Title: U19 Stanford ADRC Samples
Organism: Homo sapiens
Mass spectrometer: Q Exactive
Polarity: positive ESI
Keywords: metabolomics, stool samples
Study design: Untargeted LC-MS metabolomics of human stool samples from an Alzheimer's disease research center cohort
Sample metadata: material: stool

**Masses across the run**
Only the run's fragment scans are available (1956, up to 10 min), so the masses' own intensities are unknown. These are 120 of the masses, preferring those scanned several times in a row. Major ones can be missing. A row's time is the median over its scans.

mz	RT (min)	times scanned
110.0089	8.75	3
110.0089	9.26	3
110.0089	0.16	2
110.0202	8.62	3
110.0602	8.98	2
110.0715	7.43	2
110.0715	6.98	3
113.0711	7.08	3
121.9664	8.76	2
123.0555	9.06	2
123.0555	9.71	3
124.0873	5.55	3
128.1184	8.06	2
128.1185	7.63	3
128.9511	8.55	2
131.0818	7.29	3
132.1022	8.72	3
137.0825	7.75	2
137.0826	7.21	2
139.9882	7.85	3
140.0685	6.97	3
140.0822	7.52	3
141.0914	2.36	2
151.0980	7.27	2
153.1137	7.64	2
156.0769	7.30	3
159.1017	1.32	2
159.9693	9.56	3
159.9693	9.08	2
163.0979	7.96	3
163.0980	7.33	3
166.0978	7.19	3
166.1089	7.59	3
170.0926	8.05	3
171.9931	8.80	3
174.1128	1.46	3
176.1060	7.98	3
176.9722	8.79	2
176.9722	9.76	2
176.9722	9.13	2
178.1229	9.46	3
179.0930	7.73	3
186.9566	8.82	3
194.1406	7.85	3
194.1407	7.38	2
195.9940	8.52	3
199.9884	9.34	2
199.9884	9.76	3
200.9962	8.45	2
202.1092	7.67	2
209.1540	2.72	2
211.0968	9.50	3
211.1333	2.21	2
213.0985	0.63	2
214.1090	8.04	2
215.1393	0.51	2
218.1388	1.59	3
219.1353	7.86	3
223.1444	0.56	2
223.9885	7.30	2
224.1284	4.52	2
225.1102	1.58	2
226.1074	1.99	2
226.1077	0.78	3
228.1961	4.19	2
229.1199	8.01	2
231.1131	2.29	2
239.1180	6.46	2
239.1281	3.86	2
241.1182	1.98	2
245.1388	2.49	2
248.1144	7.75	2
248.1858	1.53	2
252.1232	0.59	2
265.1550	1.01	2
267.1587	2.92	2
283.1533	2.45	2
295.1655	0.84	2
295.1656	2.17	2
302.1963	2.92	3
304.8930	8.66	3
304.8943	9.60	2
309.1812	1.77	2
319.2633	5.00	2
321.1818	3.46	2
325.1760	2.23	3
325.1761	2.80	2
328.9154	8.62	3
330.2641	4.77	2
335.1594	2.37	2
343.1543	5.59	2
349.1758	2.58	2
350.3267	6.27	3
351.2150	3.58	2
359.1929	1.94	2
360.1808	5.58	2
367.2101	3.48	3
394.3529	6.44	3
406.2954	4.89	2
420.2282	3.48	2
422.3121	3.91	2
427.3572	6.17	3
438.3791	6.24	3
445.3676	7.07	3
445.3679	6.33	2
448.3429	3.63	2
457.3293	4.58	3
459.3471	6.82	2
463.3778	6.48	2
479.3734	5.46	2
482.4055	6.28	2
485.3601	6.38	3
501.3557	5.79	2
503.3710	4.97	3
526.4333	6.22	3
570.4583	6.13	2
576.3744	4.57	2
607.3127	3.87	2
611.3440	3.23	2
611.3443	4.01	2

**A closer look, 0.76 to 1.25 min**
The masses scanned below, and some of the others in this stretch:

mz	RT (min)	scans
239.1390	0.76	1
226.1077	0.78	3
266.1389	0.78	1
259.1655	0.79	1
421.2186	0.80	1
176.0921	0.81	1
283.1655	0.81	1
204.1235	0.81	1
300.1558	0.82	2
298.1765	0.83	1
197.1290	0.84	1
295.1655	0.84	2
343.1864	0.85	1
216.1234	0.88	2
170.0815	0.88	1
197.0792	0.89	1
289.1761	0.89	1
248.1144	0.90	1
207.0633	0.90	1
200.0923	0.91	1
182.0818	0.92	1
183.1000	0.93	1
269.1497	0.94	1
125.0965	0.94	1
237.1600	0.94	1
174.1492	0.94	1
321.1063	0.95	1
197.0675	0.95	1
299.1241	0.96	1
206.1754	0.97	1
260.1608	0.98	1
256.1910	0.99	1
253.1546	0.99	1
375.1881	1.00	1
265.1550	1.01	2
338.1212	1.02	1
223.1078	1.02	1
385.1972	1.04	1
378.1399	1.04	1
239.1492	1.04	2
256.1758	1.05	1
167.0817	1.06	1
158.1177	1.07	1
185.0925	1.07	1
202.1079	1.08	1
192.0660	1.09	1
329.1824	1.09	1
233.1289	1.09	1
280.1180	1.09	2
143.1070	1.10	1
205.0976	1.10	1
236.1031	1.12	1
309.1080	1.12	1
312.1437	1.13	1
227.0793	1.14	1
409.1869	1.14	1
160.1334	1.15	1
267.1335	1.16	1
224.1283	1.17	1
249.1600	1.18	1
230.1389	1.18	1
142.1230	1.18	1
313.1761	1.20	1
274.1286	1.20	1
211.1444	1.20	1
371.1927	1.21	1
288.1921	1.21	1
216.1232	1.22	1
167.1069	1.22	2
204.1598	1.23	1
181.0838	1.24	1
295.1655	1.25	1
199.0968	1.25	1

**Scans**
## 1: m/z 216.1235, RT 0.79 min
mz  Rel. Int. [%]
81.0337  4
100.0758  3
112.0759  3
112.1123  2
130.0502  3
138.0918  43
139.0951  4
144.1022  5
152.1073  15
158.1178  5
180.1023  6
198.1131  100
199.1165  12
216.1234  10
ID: Likely formula C10H17NO4 ([M+H]+, ion C10H18NO4+). (p = 0.91).
Peak formulas, by exact mass:
  m/z 216.1234 C10H18NO4+ (precursor)
  m/z 198.1131 C10H16NO3+ (H2O lost)
  m/z 180.1023 C10H14NO2+ (2 H2O lost)
  m/z 158.1178 C8H16NO2+ (C2H2O2 lost)
  m/z 152.1073 C9H14NO+ (CH2O2 + H2O lost)
  m/z 144.1022 C7H14NO2+ (C3H4O2 lost)
  m/z 138.0918 C8H12NO+ (C2H6O3 lost)
Candidates for C10H17NO4 [M+H]+, with the chance of each:
  2-(cyclopentylamino)pentanedioic acid, O=C(O)CCC(NC1CCCC1)C(=O)O (20%)
  other (80%)

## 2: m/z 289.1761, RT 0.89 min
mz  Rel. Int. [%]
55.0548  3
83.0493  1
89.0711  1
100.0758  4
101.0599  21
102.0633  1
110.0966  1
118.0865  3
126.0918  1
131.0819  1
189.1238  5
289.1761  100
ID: Composition C13H25N2O5+; not identified further. (p = 1.00).
Peak formulas, by exact mass:
  m/z 289.1761 C13H25N2O5+ (precursor)
  m/z 189.1238 C8H17N2O3+ (C5H8O2 lost)
  m/z 131.0819 C5H11N2O2+ (C8H14O3 lost)
  m/z 118.0865 C5H12NO2+ (C8H13NO3 lost)
  m/z 101.0599 C5H9O2+ (C8H16N2O3 lost)
  m/z 100.0758 C5H10NO+ (C8H15NO4 lost)
  m/z 83.0493 C5H7O+
  m/z 55.0548 C4H7+

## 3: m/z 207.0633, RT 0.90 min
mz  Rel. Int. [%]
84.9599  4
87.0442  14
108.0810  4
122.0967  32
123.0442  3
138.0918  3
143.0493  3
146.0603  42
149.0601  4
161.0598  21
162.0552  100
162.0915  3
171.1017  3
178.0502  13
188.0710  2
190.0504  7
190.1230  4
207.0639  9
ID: Ion formula probably C9H12NaO4+. Another ion of the same compound would help confirm this. Some main peaks are unassigned, so the spectrum may be mixed.

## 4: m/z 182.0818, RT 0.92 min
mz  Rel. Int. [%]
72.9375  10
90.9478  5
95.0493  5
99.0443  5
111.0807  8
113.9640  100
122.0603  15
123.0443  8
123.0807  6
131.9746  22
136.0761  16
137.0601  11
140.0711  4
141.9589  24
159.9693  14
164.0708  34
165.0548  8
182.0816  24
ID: Ion formula probably C9H12NO3+. Some main peaks are unassigned, so the spectrum may be mixed.

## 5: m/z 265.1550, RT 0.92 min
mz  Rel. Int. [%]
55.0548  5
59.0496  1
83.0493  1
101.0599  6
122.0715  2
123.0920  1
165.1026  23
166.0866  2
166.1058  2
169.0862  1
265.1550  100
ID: Composition C14H21N2O3+; not identified further. (p = 0.99).
Peak formulas, by exact mass:
  m/z 265.1550 C14H21N2O3+ (precursor)
  m/z 166.0866 C9H12NO2+ (C5H9NO lost)
  m/z 165.1026 C9H13N2O+ (C5H8O2 lost)
  m/z 123.0920 C7H11N2+ (C7H10O3 lost)
  m/z 101.0599 C5H9O2+ (C9H12N2O lost)
  m/z 83.0493 C5H7O+ (C9H14N2O2 lost)
  m/z 55.0548 C4H7+

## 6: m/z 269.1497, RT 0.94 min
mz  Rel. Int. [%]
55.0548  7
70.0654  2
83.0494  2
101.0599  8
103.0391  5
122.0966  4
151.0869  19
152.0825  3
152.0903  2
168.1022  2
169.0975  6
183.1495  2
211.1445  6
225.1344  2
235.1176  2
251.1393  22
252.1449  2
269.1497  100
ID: Composition C13H21N2O4+; not identified further. Another ion of the same compound would help confirm this. (p = 0.93).
Peak formulas, by exact mass:
  m/z 269.1497 C13H21N2O4+ (precursor)
  m/z 251.1393 C13H19N2O3+ (H2O lost)
  m/z 211.1445 C11H19N2O2+ (C2H2O2 lost)
  m/z 183.1495 C10H19N2O+ (C3H2O3 lost)
  m/z 169.0975 C8H13N2O2+ (C5H8O2 lost)
  m/z 168.1022 C9H14NO2+ (C4H7NO2 lost)
  m/z 152.0825 C9H12O2+•
  m/z 151.0869 C8H11N2O+ (C5H10O3 lost)
  m/z 122.0966 C8H12N+ (C5H9NO4 lost)
  m/z 103.0391 C4H7O3+ (C9H14N2O lost)
  m/z 101.0599 C5H9O2+ (C8H12N2O2 lost)
  m/z 83.0494 C5H7O+ (C8H14N2O3 lost)
  m/z 70.0654 C4H8N+ (C9H13NO4 lost)
  m/z 55.0548 C4H7+

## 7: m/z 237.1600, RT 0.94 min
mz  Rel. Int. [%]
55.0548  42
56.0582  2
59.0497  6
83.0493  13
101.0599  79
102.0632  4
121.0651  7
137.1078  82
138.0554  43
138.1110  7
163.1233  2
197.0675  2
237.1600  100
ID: Composition C13H21N2O2+; not identified further. (p = 0.99).
Peak formulas, by exact mass:
  m/z 237.1600 C13H21N2O2+ (precursor)
  m/z 138.0554 C7H8NO2+ (C6H13N lost)
  m/z 137.1078 C8H13N2+ (C5H8O2 lost)
  m/z 121.0651 C8H9O+ (C5H12N2O lost)
  m/z 101.0599 C5H9O2+ (C8H12N2 lost)
  m/z 83.0493 C5H7O+ (C8H14N2O lost)
  m/z 59.0497 C3H7O+ (C10H14N2O lost)
  m/z 55.0548 C4H7+ (C9H14N2O2 lost)

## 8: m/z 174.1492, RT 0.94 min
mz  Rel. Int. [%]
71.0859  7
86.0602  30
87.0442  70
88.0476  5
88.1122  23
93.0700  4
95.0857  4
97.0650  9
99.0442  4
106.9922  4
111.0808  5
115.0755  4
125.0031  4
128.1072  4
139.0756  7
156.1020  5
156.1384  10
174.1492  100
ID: Likely formula C9H19NO2 ([M+H]+, ion C9H20NO2+). (p = 0.94).
Peak formulas, by exact mass:
  m/z 174.1492 C9H20NO2+ (precursor)
  m/z 156.1384 C9H18NO+ (H2O lost)
  m/z 128.1072 C7H14NO+ (C2H6O lost)
  m/z 115.0755 C6H11O2+ (C3H9N lost)
  m/z 111.0808 C7H11O+
  m/z 97.0650 C6H9O+
  m/z 95.0857 C7H11+
  m/z 93.0700 C7H9+
  m/z 88.1122 C5H14N+ (C4H6O2 lost)
  m/z 87.0442 C4H7O2+ (C5H13N lost)
  m/z 86.0602 C4H8NO+ (C5H12O lost)
  m/z 71.0859 C5H11+ (C4H9NO2 lost)
Candidates for C9H19NO2 [M+H]+, with the chance of each:
  4-(pentylamino)butanoic acid, CCCCCNCCCC(=O)O (37%)
  4-(3-methylbutylamino)butanoic acid, CC(C)CCNCCCC(=O)O (5%)
  4-(2-methylbutylamino)butanoic acid, CCC(C)CNCCCC(=O)O (4%)
  other (54%)

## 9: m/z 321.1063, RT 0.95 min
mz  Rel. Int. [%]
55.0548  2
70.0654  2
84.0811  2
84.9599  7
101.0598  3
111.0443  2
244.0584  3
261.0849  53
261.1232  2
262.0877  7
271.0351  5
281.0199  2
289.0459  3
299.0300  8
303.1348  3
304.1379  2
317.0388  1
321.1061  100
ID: Losses from the precursor: C2H4O2 to 261.0849. By mass alone: 101.0598 C5H9O2+.

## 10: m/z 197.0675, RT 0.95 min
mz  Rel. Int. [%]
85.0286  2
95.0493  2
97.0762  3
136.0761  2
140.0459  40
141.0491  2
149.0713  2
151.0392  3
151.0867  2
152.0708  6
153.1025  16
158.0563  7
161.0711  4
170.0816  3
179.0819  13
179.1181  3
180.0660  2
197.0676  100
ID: Likely formula C7H8N4O3 ([M+H]+, ion C7H9N4O3+). (p = 0.95).
Peak formulas, by exact mass:
  m/z 197.0676 C7H9N4O3+ (precursor)
  m/z 158.0563 C5H8N3O3+ (C2HN lost)
  m/z 140.0459 C5H6N3O2+ (C2H3NO lost)
  m/z 97.0762 C5H9N2+ (C2N2O3 lost)
  m/z 85.0286 C4H5O2+ (C3H4N4O lost)
Candidates for C7H8N4O3 [M+H]+, with the chance of each:
  1,7-dimethyluric acid, Cn1c(=O)[nH]c2[nH]c(=O)n(C)c2c1=O (27%)
  1,9-dimethyluric acid, Cn1c(=O)[nH]c2c([nH]c(=O)n2C)c1=O (4%)
  1,3-dimethyluric acid, Cn1c(=O)c2[nH]c(=O)[nH]c2n(C)c1=O (4%)
  other (65%)

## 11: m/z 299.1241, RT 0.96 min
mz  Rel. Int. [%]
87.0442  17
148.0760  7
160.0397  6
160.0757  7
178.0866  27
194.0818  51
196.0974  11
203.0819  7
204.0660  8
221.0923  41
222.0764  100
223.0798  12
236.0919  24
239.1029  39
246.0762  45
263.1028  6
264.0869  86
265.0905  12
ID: Ion formula probably C13H19N2O6+. (p = 0.74).
Peak formulas, by exact mass:
  m/z 264.0869 C13H14NO5+ (H2O + NH3 lost)
  m/z 263.1028 C13H15N2O4+ (2 H2O lost)
  m/z 246.0762 C13H12NO4+ (2 H2O + NH3 lost)
  m/z 239.1029 C11H15N2O4+ (C2H4O2 lost)
  m/z 236.0919 C12H14NO4+ (CH5NO2 lost)
  m/z 222.0764 C11H12NO4+ (C2H7NO2 lost)
  m/z 221.0923 C11H13N2O3+ (C2H6O3 lost)
  m/z 204.0660 C11H10NO3+
  m/z 203.0819 C11H11N2O2+
  m/z 196.0974 C10H14NO3+ (C3H5NO3 lost)
  m/z 194.0818 C10H12NO3+ (C3H7NO3 lost)
  m/z 178.0866 C10H12NO2+ (C3H7NO4 lost)
  m/z 160.0757 C10H10NO+ (C3H9NO5 lost)
  m/z 160.0397 C9H6NO2+
  m/z 148.0760 C9H10NO+ (C4H9NO5 lost)
  m/z 87.0442 C4H7O2+
Candidates for C13H15NO6 [M+NH4]+, with the chance of each:
  O=C(O)CCc1cc(O)c2n(c1=O)C(C(=O)O)CCC2 (16%)
  other (84%)

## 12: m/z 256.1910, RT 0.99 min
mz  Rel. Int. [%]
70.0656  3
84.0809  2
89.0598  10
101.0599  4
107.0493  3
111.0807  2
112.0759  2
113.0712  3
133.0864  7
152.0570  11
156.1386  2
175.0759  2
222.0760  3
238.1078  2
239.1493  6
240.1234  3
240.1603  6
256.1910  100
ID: Ion formula probably C14H26NO3+. (p = 0.60).
Peak formulas, by exact mass:
  m/z 256.1910 C14H26NO3+ (precursor)
  m/z 240.1603 C13H22NO3+ (CH4 lost)
  m/z 156.1386 C9H18NO+ (C5H8O2 lost)
  m/z 112.0759 C6H10NO+ (C8H16O2 lost)
  m/z 111.0807 C7H11O+ (C7H15NO2 lost)
  m/z 107.0493 C7H7O+
  m/z 101.0599 C5H9O2+ (C9H17NO lost)
  m/z 84.0809 C5H10N+ (C9H16O3 lost)
  m/z 70.0656 C4H8N+ (C10H18O3 lost)

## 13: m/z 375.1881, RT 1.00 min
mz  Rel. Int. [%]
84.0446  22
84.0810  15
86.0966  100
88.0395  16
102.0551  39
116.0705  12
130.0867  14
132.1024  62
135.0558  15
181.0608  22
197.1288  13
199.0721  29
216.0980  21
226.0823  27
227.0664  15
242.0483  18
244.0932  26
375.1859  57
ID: Likely formula C15H26N4O7 ([M+H]+, ion C15H27N4O7+). (p = 0.95).
Peak formulas, by exact mass:
  m/z 375.1859 C15H27N4O7+ (precursor)
  m/z 244.0932 C9H14N3O5+ (C6H13NO2 lost)
  m/z 227.0664 C9H11N2O5+ (C6H16N2O2 lost)
  m/z 226.0823 C9H12N3O4+ (C6H15NO3 lost)
  m/z 216.0980 C8H14N3O4+ (C7H13NO3 lost)
  m/z 199.0721 C8H11N2O4+ (C7H16N2O3 lost)
  m/z 197.1288 C10H17N2O2+ (C5H10N2O5 lost)
  m/z 181.0608 C8H9N2O3+ (C7H18N2O4 lost)
  m/z 135.0558 C7H7N2O+
  m/z 132.1024 C6H14NO2+
  m/z 130.0867 C6H12NO2+
  m/z 116.0705 C5H10NO2+
  m/z 102.0551 C4H8NO2+
  m/z 88.0395 C3H6NO2+
  m/z 86.0966 C5H12N+
  m/z 84.0810 C5H10N+
  m/z 84.0446 C4H6NO+
Candidates for C15H26N4O7 [M+H]+, with the chance of each:
  Asn-Glu-Ile, CCC(C)C(NC(=O)C(CCC(=O)O)NC(=O)C(N)CC(N)=O)C(=O)O (9%)
  Asn-Glu-Leu, CC(C)CC(NC(=O)C(CCC(=O)O)NC(=O)C(N)CC(N)=O)C(=O)O (6%)
  other (85%)

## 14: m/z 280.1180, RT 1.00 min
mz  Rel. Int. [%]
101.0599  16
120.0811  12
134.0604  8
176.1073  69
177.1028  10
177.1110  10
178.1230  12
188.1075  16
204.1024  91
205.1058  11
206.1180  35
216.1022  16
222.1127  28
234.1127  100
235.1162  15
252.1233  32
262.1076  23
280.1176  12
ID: Ion formula probably C14H18NO5+. (p = 0.59).
Peak formulas, by exact mass:
  m/z 280.1176 C14H18NO5+ (precursor)
  m/z 262.1076 C14H16NO4+ (H2O lost)
  m/z 252.1233 C13H18NO4+ (CO lost)
  m/z 234.1127 C13H16NO3+ (CH2O2 lost)
  m/z 222.1127 C12H16NO3+ (C2H2O2 lost)
  m/z 216.1022 C13H14NO2+ (CH2O2 + H2O lost)
  m/z 206.1180 C12H16NO2+ (C2H2O3 lost)
  m/z 204.1024 C12H14NO2+ (C2H4O3 lost)
  m/z 188.1075 C12H14NO+ (C2H4O4 lost)
  m/z 178.1230 C11H16NO+ (C3H2O4 lost)
  m/z 176.1073 C11H14NO+ (C3H4O4 lost)
  m/z 134.0604 C8H8NO+ (C6H10O4 lost)
  m/z 120.0811 C8H10N+ (C6H8O5 lost)
  m/z 101.0599 C5H9O2+ (C9H9NO3 lost)

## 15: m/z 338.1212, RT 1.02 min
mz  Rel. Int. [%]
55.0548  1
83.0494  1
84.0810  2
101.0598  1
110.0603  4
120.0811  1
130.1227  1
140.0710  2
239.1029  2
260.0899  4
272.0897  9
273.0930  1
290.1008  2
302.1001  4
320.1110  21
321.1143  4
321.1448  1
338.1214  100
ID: Likely formula C14H21NO7 ([M+Na]+, ion C14H21NNaO7+). (p = 0.92).
Peak formulas, by exact mass:
  m/z 338.1214 C14H21NNaO7+ (precursor)
  m/z 320.1110 C14H19NNaO6+ (H2O lost)
  m/z 290.1008 C13H17NNaO5+ (CH4O2 lost)
  m/z 260.0899 C12H15NNaO4+ (C2H6O3 lost)
  m/z 140.0710 C7H10NO2+ (C7H11NaO5 lost)
  m/z 130.1227 C7H16NO+
  m/z 120.0811 C8H10N+
  m/z 110.0603 C6H8NO+
  m/z 101.0598 C5H9O2+
  m/z 84.0810 C5H10N+
  m/z 83.0494 C5H7O+
  m/z 55.0548 C4H7+

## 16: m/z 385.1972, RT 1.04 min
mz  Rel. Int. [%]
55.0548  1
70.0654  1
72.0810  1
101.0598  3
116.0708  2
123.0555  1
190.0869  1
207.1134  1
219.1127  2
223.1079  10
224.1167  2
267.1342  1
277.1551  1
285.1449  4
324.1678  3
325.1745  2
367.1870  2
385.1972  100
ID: Ion formula probably C18H29N2O7+. (p = 0.65).
Peak formulas, by exact mass:
  m/z 385.1972 C18H29N2O7+ (precursor)
  m/z 367.1870 C18H27N2O6+ (H2O lost)
  m/z 324.1678 C16H24N2O5+•
  m/z 285.1449 C13H21N2O5+ (C5H8O2 lost)
  m/z 277.1551 C15H21N2O3+ (C3H8O4 lost)
  m/z 267.1342 C13H19N2O4+ (C5H10O3 lost)
  m/z 224.1167 C11H16N2O3+•
  m/z 223.1079 C11H15N2O3+ (C7H14O4 lost)
  m/z 219.1127 C12H15N2O2+ (C6H14O5 lost)
  m/z 207.1134 C11H15N2O2+ (C7H14O5 lost)
  m/z 190.0869 C11H12NO2+ (C7H17NO5 lost)
  m/z 123.0555 C6H7N2O+
  m/z 116.0708 C5H10NO2+
  m/z 101.0598 C5H9O2+
  m/z 72.0810 C4H10N+
  m/z 70.0654 C4H8N+
  m/z 55.0548 C4H7+

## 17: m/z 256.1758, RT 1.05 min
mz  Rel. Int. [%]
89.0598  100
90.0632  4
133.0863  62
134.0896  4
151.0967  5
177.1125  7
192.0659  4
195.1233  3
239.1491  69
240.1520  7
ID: pentaethylene glycol, OCCOCCOCCOCCOCCO; C10H22O6, [M+NH4]+. No standard was run. (p = 0.91). Class: Organooxygen compounds.
Peak formulas, by exact mass:
  m/z 239.1491 C10H23O6+ (NH3 lost)
  m/z 177.1125 C8H17O4+ (*CCOCCOCCOCCO)
  m/z 151.0967 C6H15O4+ (*OCCOCCOCCO)
  m/z 133.0863 C6H13O3+ (*CCOCCOCCO)
  m/z 89.0598 C4H9O2+ (*CCOCCO)
Candidates for C10H22O6 [M+NH4]+, with the chance of each:
  pentaethylene glycol, OCCOCCOCCOCCOCCO (91%)
  other (9%)

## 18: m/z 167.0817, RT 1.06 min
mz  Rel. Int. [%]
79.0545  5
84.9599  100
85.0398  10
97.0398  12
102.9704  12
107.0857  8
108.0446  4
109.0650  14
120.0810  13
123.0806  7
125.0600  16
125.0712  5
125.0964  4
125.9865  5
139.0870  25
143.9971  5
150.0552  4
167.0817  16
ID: Ion formula probably C8H11N2O2+. A better scan would help confirm this. Some main peaks are unassigned, so the spectrum may be mixed.

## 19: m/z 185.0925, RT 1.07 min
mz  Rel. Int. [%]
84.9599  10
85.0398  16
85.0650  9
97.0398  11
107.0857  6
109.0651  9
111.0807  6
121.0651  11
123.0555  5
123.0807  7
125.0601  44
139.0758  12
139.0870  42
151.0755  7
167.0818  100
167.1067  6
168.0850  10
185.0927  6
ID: Likely formula C8H12N2O3 ([M+H]+, ion C8H13N2O3+). (p = 0.92).
Peak formulas, by exact mass:
  m/z 185.0927 C8H13N2O3+ (precursor)
  m/z 167.0818 C8H11N2O2+ (H2O lost)
  m/z 139.0870 C7H11N2O+ (CH2O2 lost)
  m/z 125.0601 C7H9O2+ (CH4N2O lost)
  m/z 123.0555 C6H7N2O+ (C2H6O2 lost)
  m/z 111.0807 C7H11O+ (CH2N2O2 lost)
  m/z 109.0651 C7H9O+ (CH4N2O2 lost)
  m/z 97.0398 C4H5N2O+ (C4H8O2 lost)
  m/z 85.0650 C5H9O+ (C3H4N2O2 lost)
  m/z 85.0398 C3H5N2O+ (C5H8O2 lost)
Candidates for C8H12N2O3 [M+H]+, with the chance of each:
  5-(2-oxo-1H-imidazol-3-yl)pentanoic acid, O=C(O)CCCCn1cc[nH]c1=O (14%)
  other (86%)

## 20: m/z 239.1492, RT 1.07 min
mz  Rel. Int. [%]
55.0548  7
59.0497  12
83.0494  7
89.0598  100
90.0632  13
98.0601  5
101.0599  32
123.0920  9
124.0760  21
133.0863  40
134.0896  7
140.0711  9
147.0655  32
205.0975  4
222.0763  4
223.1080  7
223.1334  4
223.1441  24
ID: Comes out with scan 17, and the two masses fit one molecule, C10H22O6, as [M+NH4]+ there and [M+H]+ here. That would make the ion C10H23O6+.
Peak formulas, by exact mass:
  m/z 133.0863 C6H13O3+ (C4H10O3 lost)
  m/z 101.0599 C5H9O2+
  m/z 89.0598 C4H9O2+ (C6H14O4 lost)
  m/z 83.0494 C5H7O+
  m/z 59.0497 C3H7O+ (C7H16O5 lost)
  m/z 55.0548 C4H7+
Candidates for C10H22O6 [M+H]+, with the chance of each:
  pentaethylene glycol, OCCOCCOCCOCCOCCO (43%)
  other (57%)

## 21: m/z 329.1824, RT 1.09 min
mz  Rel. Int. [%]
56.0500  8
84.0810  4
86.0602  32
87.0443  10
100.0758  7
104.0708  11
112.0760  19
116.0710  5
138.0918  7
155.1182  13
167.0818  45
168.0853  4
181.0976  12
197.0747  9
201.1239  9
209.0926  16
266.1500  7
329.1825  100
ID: Likely formula C14H24N4O5 ([M+H]+, ion C14H25N4O5+). (p = 0.78).
Peak formulas, by exact mass:
  m/z 329.1825 C14H25N4O5+ (precursor)
  m/z 266.1500 C13H20N3O3+ (CH5NO2 lost)
  m/z 209.0926 C10H13N2O3+ (C4H12N2O2 lost)
  m/z 201.1239 C9H17N2O3+ (C5H8N2O2 lost)
  m/z 181.0976 C9H13N2O2+ (C5H12N2O3 lost)
  m/z 167.0818 C8H11N2O2+ (C6H14N2O3 lost)
  m/z 155.1182 C8H15N2O+ (C6H10N2O4 lost)
  m/z 138.0918 C8H12NO+ (C6H13N3O4 lost)
  m/z 116.0710 C5H10NO2+
  m/z 112.0760 C6H10NO+
  m/z 104.0708 C4H10NO2+
  m/z 100.0758 C5H10NO+
  m/z 87.0443 C4H7O2+
  m/z 86.0602 C4H8NO+
  m/z 84.0810 C5H10N+
  m/z 56.0500 C3H6N+

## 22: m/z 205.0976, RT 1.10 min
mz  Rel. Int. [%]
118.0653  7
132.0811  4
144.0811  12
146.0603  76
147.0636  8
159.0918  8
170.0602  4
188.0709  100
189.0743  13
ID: Level 2: Tryptophan | C11H12N2O2 | [M+H]+ | NC(Cc1c[nH]c2ccccc12)C(=O)O The isomer O=C(O)CNCc1c[nH]c2ccccc12 fits about as well.
Peak formulas, by exact mass:
  m/z 188.0709 C11H10NO2+ (NH3 lost)
  m/z 170.0602 C11H8NO+ (H2O + NH3 lost)
  m/z 159.0918 C10H11N2+ (CH2O2 lost)
  m/z 146.0603 C9H8NO+ (C2H5NO lost)
  m/z 144.0811 C10H10N+ (CH3NO2 lost)
  m/z 132.0811 C9H10N+ (C2H3NO2 lost)
  m/z 118.0653 C8H8N+ (C3H5NO2 lost)

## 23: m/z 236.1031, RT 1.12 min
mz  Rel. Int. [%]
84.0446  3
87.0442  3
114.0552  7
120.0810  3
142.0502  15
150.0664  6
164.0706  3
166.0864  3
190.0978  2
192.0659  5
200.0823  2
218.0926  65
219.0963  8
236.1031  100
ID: Likely formula C11H13N3O3 ([M+H]+, ion C11H14N3O3+). (p = 0.75).
Peak formulas, by exact mass:
  m/z 236.1031 C11H14N3O3+ (precursor)
  m/z 218.0926 C11H12N3O2+ (H2O lost)
  m/z 192.0659 C10H10NO3+ (CH4N2 lost)
  m/z 166.0864 C9H12NO2+ (C2H2N2O lost)
  m/z 164.0706 C9H10NO2+ (C2H4N2O lost)
  m/z 150.0664 C7H8N3O+ (C4H6O2 lost)
  m/z 142.0502 C6H8NO3+ (C5H6N2 lost)
  m/z 114.0552 C5H8NO2+ (C6H6N2O lost)
  m/z 87.0442 C4H7O2+ (C7H7N3O lost)
  m/z 84.0446 C4H6NO+ (C7H8N2O2 lost)
Candidates for C11H13N3O3 [M+H]+, with the chance of each:
  4-[(2-oxo-1,3-dihydrobenzimidazol-5-yl)amino]butanoic acid, O=C(O)CCCNc1ccc2[nH]c(=O)[nH]c2c1 (17%)
  other (83%)

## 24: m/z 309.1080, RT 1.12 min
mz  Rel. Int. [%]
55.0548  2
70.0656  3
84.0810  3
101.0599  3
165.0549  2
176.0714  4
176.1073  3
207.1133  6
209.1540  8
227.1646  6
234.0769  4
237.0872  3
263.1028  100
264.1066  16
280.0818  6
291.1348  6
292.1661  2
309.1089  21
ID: Likely formula C14H16N2O6 ([M+H]+, ion C14H17N2O6+). (p = 0.81).
Peak formulas, by exact mass:
  m/z 309.1089 C14H17N2O6+ (precursor)
  m/z 280.0818 C13H14NO6+ (CH3N lost)
  m/z 263.1028 C13H15N2O4+ (CH2O2 lost)
  m/z 234.0769 C12H12NO4+ (C2H5NO2 lost)
  m/z 207.1133 C11H15N2O2+ (C3H2O4 lost)
Candidates for C14H16N2O6 [M+H]+, with the chance of each:
  Indicaxanthin, O=C([O-])C1=CC(=CC=[N+]2CCCC2C(=O)O)CC(C(=O)O)N1 (42%)
  other (58%)

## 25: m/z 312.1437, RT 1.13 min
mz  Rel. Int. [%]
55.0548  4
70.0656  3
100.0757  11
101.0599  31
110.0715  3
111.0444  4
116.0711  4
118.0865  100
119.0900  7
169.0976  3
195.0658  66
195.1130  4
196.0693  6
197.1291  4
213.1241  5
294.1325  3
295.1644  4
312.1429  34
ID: Ion formula probably C15H22NO6+. (p = 0.66).
Peak formulas, by exact mass:
  m/z 312.1429 C15H22NO6+ (precursor)
  m/z 195.0658 C10H11O4+ (C5H11NO2 lost)
  m/z 118.0865 C5H12NO2+ (C10H10O4 lost)
  m/z 101.0599 C5H9O2+
  m/z 100.0757 C5H10NO+
  m/z 55.0548 C4H7+

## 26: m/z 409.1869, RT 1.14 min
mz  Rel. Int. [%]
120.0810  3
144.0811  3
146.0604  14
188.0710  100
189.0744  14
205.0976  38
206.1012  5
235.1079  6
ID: Comes out with scan 22, and the two masses fit one molecule, C11H12N2O2, as [M+H]+ there and [2M+H]+ here. That would make the ion C22H25N4O4+.
Peak formulas, by exact mass:
  m/z 235.1079 C12H15N2O3+ (C10H10N2O lost)
  m/z 205.0976 C11H13N2O2+
  m/z 188.0710 C11H10NO2+
  m/z 146.0604 C9H8NO+

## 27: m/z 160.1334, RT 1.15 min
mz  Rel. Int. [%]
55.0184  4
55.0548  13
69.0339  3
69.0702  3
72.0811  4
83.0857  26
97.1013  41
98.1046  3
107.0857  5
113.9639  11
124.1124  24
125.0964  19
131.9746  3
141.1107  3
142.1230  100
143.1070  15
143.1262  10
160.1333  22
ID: Level 2: Pregabalin | C8H17NO2 | [M+H]+ | CC(C)CC(CN)CC(=O)O Alternative with the same formula: 8-aminooctanoic acid (NCCCCCCCC(=O)O).
Peak formulas, by exact mass:
  m/z 160.1333 C8H18NO2+ (precursor)
  m/z 143.1070 C8H15O2+ (NH3 lost)
  m/z 142.1230 C8H16NO+ (H2O lost)
  m/z 125.0964 C8H13O+ (H2O + NH3 lost)
  m/z 124.1124 C8H14N+ (2 H2O lost)
  m/z 107.0857 C8H11+ (2 H2O + NH3 lost)
  m/z 97.1013 C7H13+ (CH5NO2 lost)
  m/z 83.0857 C6H11+ (C2H7NO2 lost)
  m/z 69.0702 C5H9+ (C3H9NO2 lost)
  m/z 69.0339 C4H5O+
  m/z 55.0548 C4H7+ (C4H11NO2 lost)
  m/z 55.0184 C3H3O+

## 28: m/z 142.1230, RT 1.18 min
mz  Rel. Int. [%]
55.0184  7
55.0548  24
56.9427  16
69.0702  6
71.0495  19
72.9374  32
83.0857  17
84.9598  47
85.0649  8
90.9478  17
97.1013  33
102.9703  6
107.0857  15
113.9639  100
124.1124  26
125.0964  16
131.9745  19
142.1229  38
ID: Elutes with scan 27, and together they fit one molecule, C8H17NO2, as [M+H]+ there and [M+H-H2O]+ here. The ion is then C8H16NO+.

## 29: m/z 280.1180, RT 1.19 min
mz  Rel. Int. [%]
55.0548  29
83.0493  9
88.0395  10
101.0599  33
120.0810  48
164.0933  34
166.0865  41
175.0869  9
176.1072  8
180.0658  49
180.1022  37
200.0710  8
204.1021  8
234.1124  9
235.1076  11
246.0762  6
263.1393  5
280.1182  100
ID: Likely formula C14H17NO5 ([M+H]+, ion C14H18NO5+). (p = 0.71).
Peak formulas, by exact mass:
  m/z 280.1182 C14H18NO5+ (precursor)
  m/z 246.0762 C13H12NO4+
  m/z 234.1124 C13H16NO3+ (CH2O2 lost)
  m/z 204.1021 C12H14NO2+ (C2H4O3 lost)
  m/z 200.0710 C12H10NO2+
  m/z 180.1022 C10H14NO2+ (C4H4O3 lost)
  m/z 180.0658 C9H10NO3+ (C5H8O2 lost)
  m/z 176.1072 C11H14NO+ (C3H4O4 lost)
  m/z 166.0865 C9H12NO2+ (C5H6O3 lost)
  m/z 120.0810 C8H10N+ (C6H8O5 lost)
  m/z 101.0599 C5H9O2+ (C9H9NO3 lost)
  m/z 88.0395 C3H6NO2+ (C11H12O3 lost)
  m/z 83.0493 C5H7O+ (C9H11NO4 lost)
  m/z 55.0548 C4H7+

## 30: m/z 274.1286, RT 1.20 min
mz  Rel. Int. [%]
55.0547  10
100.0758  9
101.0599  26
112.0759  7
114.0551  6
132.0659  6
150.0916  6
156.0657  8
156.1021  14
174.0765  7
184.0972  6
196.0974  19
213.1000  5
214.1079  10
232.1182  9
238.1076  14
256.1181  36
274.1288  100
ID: Composition C12H20NO6+; not identified further. (p = 0.99).
Peak formulas, by exact mass:
  m/z 274.1288 C12H20NO6+ (precursor)
  m/z 256.1181 C12H18NO5+ (H2O lost)
  m/z 238.1076 C12H16NO4+ (2 H2O lost)
  m/z 232.1182 C10H18NO5+ (C2H2O lost)
  m/z 214.1079 C10H16NO4+ (C2H4O2 lost)
  m/z 213.1000 C10H15NO4+•
  m/z 196.0974 C10H14NO3+ (C2H6O3 lost)
  m/z 184.0972 C9H14NO3+ (C3H6O3 lost)
  m/z 174.0765 C7H12NO4+ (C5H8O2 lost)
  m/z 156.1021 C8H14NO2+ (C4H6O4 lost)
  m/z 156.0657 C7H10NO3+ (C5H10O3 lost)
  m/z 150.0916 C9H12NO+ (C3H8O5 lost)
  m/z 132.0659 C5H10NO3+ (C7H10O3 lost)
  m/z 114.0551 C5H8NO2+ (C7H12O4 lost)
  m/z 112.0759 C6H10NO+ (C6H10O5 lost)
  m/z 101.0599 C5H9O2+ (C7H11NO4 lost)
  m/z 100.0758 C5H10NO+ (C7H10O5 lost)
  m/z 55.0547 C4H7+

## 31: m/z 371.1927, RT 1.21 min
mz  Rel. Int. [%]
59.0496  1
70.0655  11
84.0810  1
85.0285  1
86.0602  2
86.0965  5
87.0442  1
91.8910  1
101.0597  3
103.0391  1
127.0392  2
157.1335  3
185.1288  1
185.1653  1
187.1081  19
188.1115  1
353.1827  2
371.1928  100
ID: Formula C16H26N4O6 ([M+H]+), rings plus double bonds: 6. No structure assigned.
Peak formulas, by exact mass:
  m/z 371.1928 C16H27N4O6+ (precursor)
  m/z 353.1827 C16H25N4O5+ (H2O lost)
  m/z 187.1081 C8H15N2O3+ (C8H12N2O3 lost)
  m/z 185.1653 C10H21N2O+ (C6H6N2O5 lost)
  m/z 185.1288 C9H17N2O2+ (C7H10N2O4 lost)
  m/z 157.1335 C8H17N2O+
  m/z 127.0392 C6H7O3+
  m/z 103.0391 C4H7O3+
  m/z 101.0597 C5H9O2+
  m/z 87.0442 C4H7O2+
  m/z 86.0965 C5H12N+
  m/z 86.0602 C4H8NO+
  m/z 85.0285 C4H5O2+
  m/z 84.0810 C5H10N+
  m/z 70.0655 C4H8N+
  m/z 59.0496 C3H7O+

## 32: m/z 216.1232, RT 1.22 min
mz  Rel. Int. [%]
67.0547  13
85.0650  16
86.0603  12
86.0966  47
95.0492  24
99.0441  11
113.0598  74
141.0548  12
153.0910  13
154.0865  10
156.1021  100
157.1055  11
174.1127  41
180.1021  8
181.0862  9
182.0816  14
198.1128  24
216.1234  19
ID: Composition C10H18NO4+; not identified further. (p = 1.00).
Peak formulas, by exact mass:
  m/z 216.1234 C10H18NO4+ (precursor)
  m/z 198.1128 C10H16NO3+ (H2O lost)
  m/z 182.0816 C9H12NO3+
  m/z 181.0862 C10H13O3+ (H2O + NH3 lost)
  m/z 180.1021 C10H14NO2+ (2 H2O lost)
  m/z 174.1127 C8H16NO3+ (C2H2O lost)
  m/z 156.1021 C8H14NO2+ (C2H4O2 lost)
  m/z 154.0865 C8H12NO2+ (C2H6O2 lost)
  m/z 153.0910 C9H13O2+ (CH5NO2 lost)
  m/z 141.0548 C7H9O3+ (C3H9NO lost)
  m/z 113.0598 C6H9O2+ (C4H9NO2 lost)
  m/z 99.0441 C5H7O2+ (C5H11NO2 lost)
  m/z 95.0492 C6H7O+ (C4H11NO3 lost)
  m/z 86.0966 C5H12N+ (C5H6O4 lost)
  m/z 86.0603 C4H8NO+ (C6H10O3 lost)
  m/z 85.0650 C5H9O+ (C5H9NO3 lost)
  m/z 67.0547 C5H7+ (C5H11NO4 lost)

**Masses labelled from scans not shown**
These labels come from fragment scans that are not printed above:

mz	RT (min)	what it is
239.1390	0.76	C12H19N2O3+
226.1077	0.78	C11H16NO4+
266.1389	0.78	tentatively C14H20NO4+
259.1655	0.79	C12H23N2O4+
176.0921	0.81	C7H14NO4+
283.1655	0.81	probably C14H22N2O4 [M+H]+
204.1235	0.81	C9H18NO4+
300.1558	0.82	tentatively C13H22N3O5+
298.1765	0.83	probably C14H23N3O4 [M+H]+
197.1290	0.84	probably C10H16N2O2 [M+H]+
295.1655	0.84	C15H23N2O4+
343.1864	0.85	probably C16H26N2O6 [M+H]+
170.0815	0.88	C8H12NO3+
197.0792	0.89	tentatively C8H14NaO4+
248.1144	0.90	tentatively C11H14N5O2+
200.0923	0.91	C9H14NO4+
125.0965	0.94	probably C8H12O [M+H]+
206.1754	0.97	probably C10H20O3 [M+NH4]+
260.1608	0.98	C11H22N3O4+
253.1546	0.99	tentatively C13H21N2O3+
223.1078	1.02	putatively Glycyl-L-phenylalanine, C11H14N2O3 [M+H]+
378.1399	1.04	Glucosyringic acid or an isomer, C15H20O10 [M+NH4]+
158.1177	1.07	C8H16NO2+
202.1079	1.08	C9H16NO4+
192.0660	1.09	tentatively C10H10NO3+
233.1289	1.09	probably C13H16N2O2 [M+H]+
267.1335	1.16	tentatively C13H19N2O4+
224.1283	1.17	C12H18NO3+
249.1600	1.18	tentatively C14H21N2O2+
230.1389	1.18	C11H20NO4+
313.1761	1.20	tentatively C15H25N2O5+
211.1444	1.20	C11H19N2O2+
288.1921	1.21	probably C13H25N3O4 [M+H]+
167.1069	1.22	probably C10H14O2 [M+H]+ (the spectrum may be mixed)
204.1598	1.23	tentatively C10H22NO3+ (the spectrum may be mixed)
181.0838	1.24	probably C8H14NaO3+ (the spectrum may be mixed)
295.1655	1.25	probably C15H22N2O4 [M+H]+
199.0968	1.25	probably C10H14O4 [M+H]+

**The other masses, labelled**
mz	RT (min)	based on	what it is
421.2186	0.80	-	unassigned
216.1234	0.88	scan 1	probably C10H17NO4 [M+H]+
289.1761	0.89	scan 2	C13H25N2O5+
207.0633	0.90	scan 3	tentatively C9H12NaO4+ (the spectrum may be mixed)
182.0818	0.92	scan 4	tentatively C9H12NO3+ (the spectrum may be mixed)
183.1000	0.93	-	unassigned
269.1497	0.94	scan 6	probably C13H21N2O4+
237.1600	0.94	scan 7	C13H21N2O2+
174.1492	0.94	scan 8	probably C9H19NO2 [M+H]+
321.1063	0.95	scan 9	unassigned
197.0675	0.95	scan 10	probably C7H8N4O3 [M+H]+
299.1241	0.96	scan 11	tentatively C13H19N2O6+
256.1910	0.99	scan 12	tentatively C14H26NO3+
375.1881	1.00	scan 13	probably C15H26N4O7 [M+H]+
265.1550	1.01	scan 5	C14H21N2O3+
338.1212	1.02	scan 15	probably C14H21NO7 [M+Na]+
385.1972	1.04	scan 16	tentatively C18H29N2O7+
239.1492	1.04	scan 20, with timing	probably [M+H]+ of the molecule that gives 256.1758 (pentaethylene glycol), usually a lab contaminant
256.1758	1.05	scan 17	pentaethylene glycol, C10H22O6 [M+NH4]+, usually a lab contaminant
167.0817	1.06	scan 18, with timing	probably [M+H-H2O]+ of the molecule that gives 185.0925 (C8H12N2O3)
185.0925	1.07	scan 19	probably C8H12N2O3 [M+H]+
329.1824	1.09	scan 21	probably C14H24N4O5 [M+H]+
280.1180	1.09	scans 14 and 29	probably C14H17NO5 [M+H]+
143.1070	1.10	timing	probably [M+H-NH3]+ of the molecule that gives 160.1334 (putatively Pregabalin or an isomer)
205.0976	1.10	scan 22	putatively Tryptophan or an isomer, C11H12N2O2 [M+H]+
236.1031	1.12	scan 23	probably C11H13N3O3 [M+H]+
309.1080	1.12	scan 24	probably C14H16N2O6 [M+H]+
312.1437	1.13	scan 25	tentatively C15H22NO6+
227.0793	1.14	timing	probably [M+Na]+ of the molecule that gives 205.0976 (putatively Tryptophan or an isomer)
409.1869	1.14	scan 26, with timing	probably [2M+H]+ of the molecule that gives 205.0976 (putatively Tryptophan or an isomer)
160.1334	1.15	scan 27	putatively Pregabalin or an isomer, C8H17NO2 [M+H]+
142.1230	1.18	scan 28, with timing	probably [M+H-H2O]+ of the molecule that gives 160.1334 (putatively Pregabalin or an isomer)
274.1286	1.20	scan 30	C12H20NO6+
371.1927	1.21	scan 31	probably C16H26N4O6 [M+H]+
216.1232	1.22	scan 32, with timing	probably [M+NH4]+ of the molecule that gives 199.0968 (C10H14O4)

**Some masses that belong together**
- At 1.05 min, 2 masses probably come from one molecule, pentaethylene glycol (C10H22O6), usually a lab contaminant: 256.1758 [M+NH4]+ and 239.1492 [M+H]+.
- At 1.07 min, 2 masses probably come from one molecule, C8H12N2O3: 185.0925 [M+H]+ and 167.0817 [M+H-H2O]+.
- At 1.10 min, 3 masses probably come from one molecule, putatively Tryptophan or an isomer (C11H12N2O2): 205.0976 [M+H]+, 227.0793 [M+Na]+ and 409.1869 [2M+H]+.
- At 1.15 min, 3 masses probably come from one molecule, putatively Pregabalin or an isomer (C8H17NO2): 160.1334 [M+H]+, 142.1230 [M+H-H2O]+ and 143.1070 [M+H-NH3]+.
- At 1.25 min, 2 masses probably come from one molecule, C10H14O4: 199.0968 [M+H]+ and 216.1232 [M+NH4]+.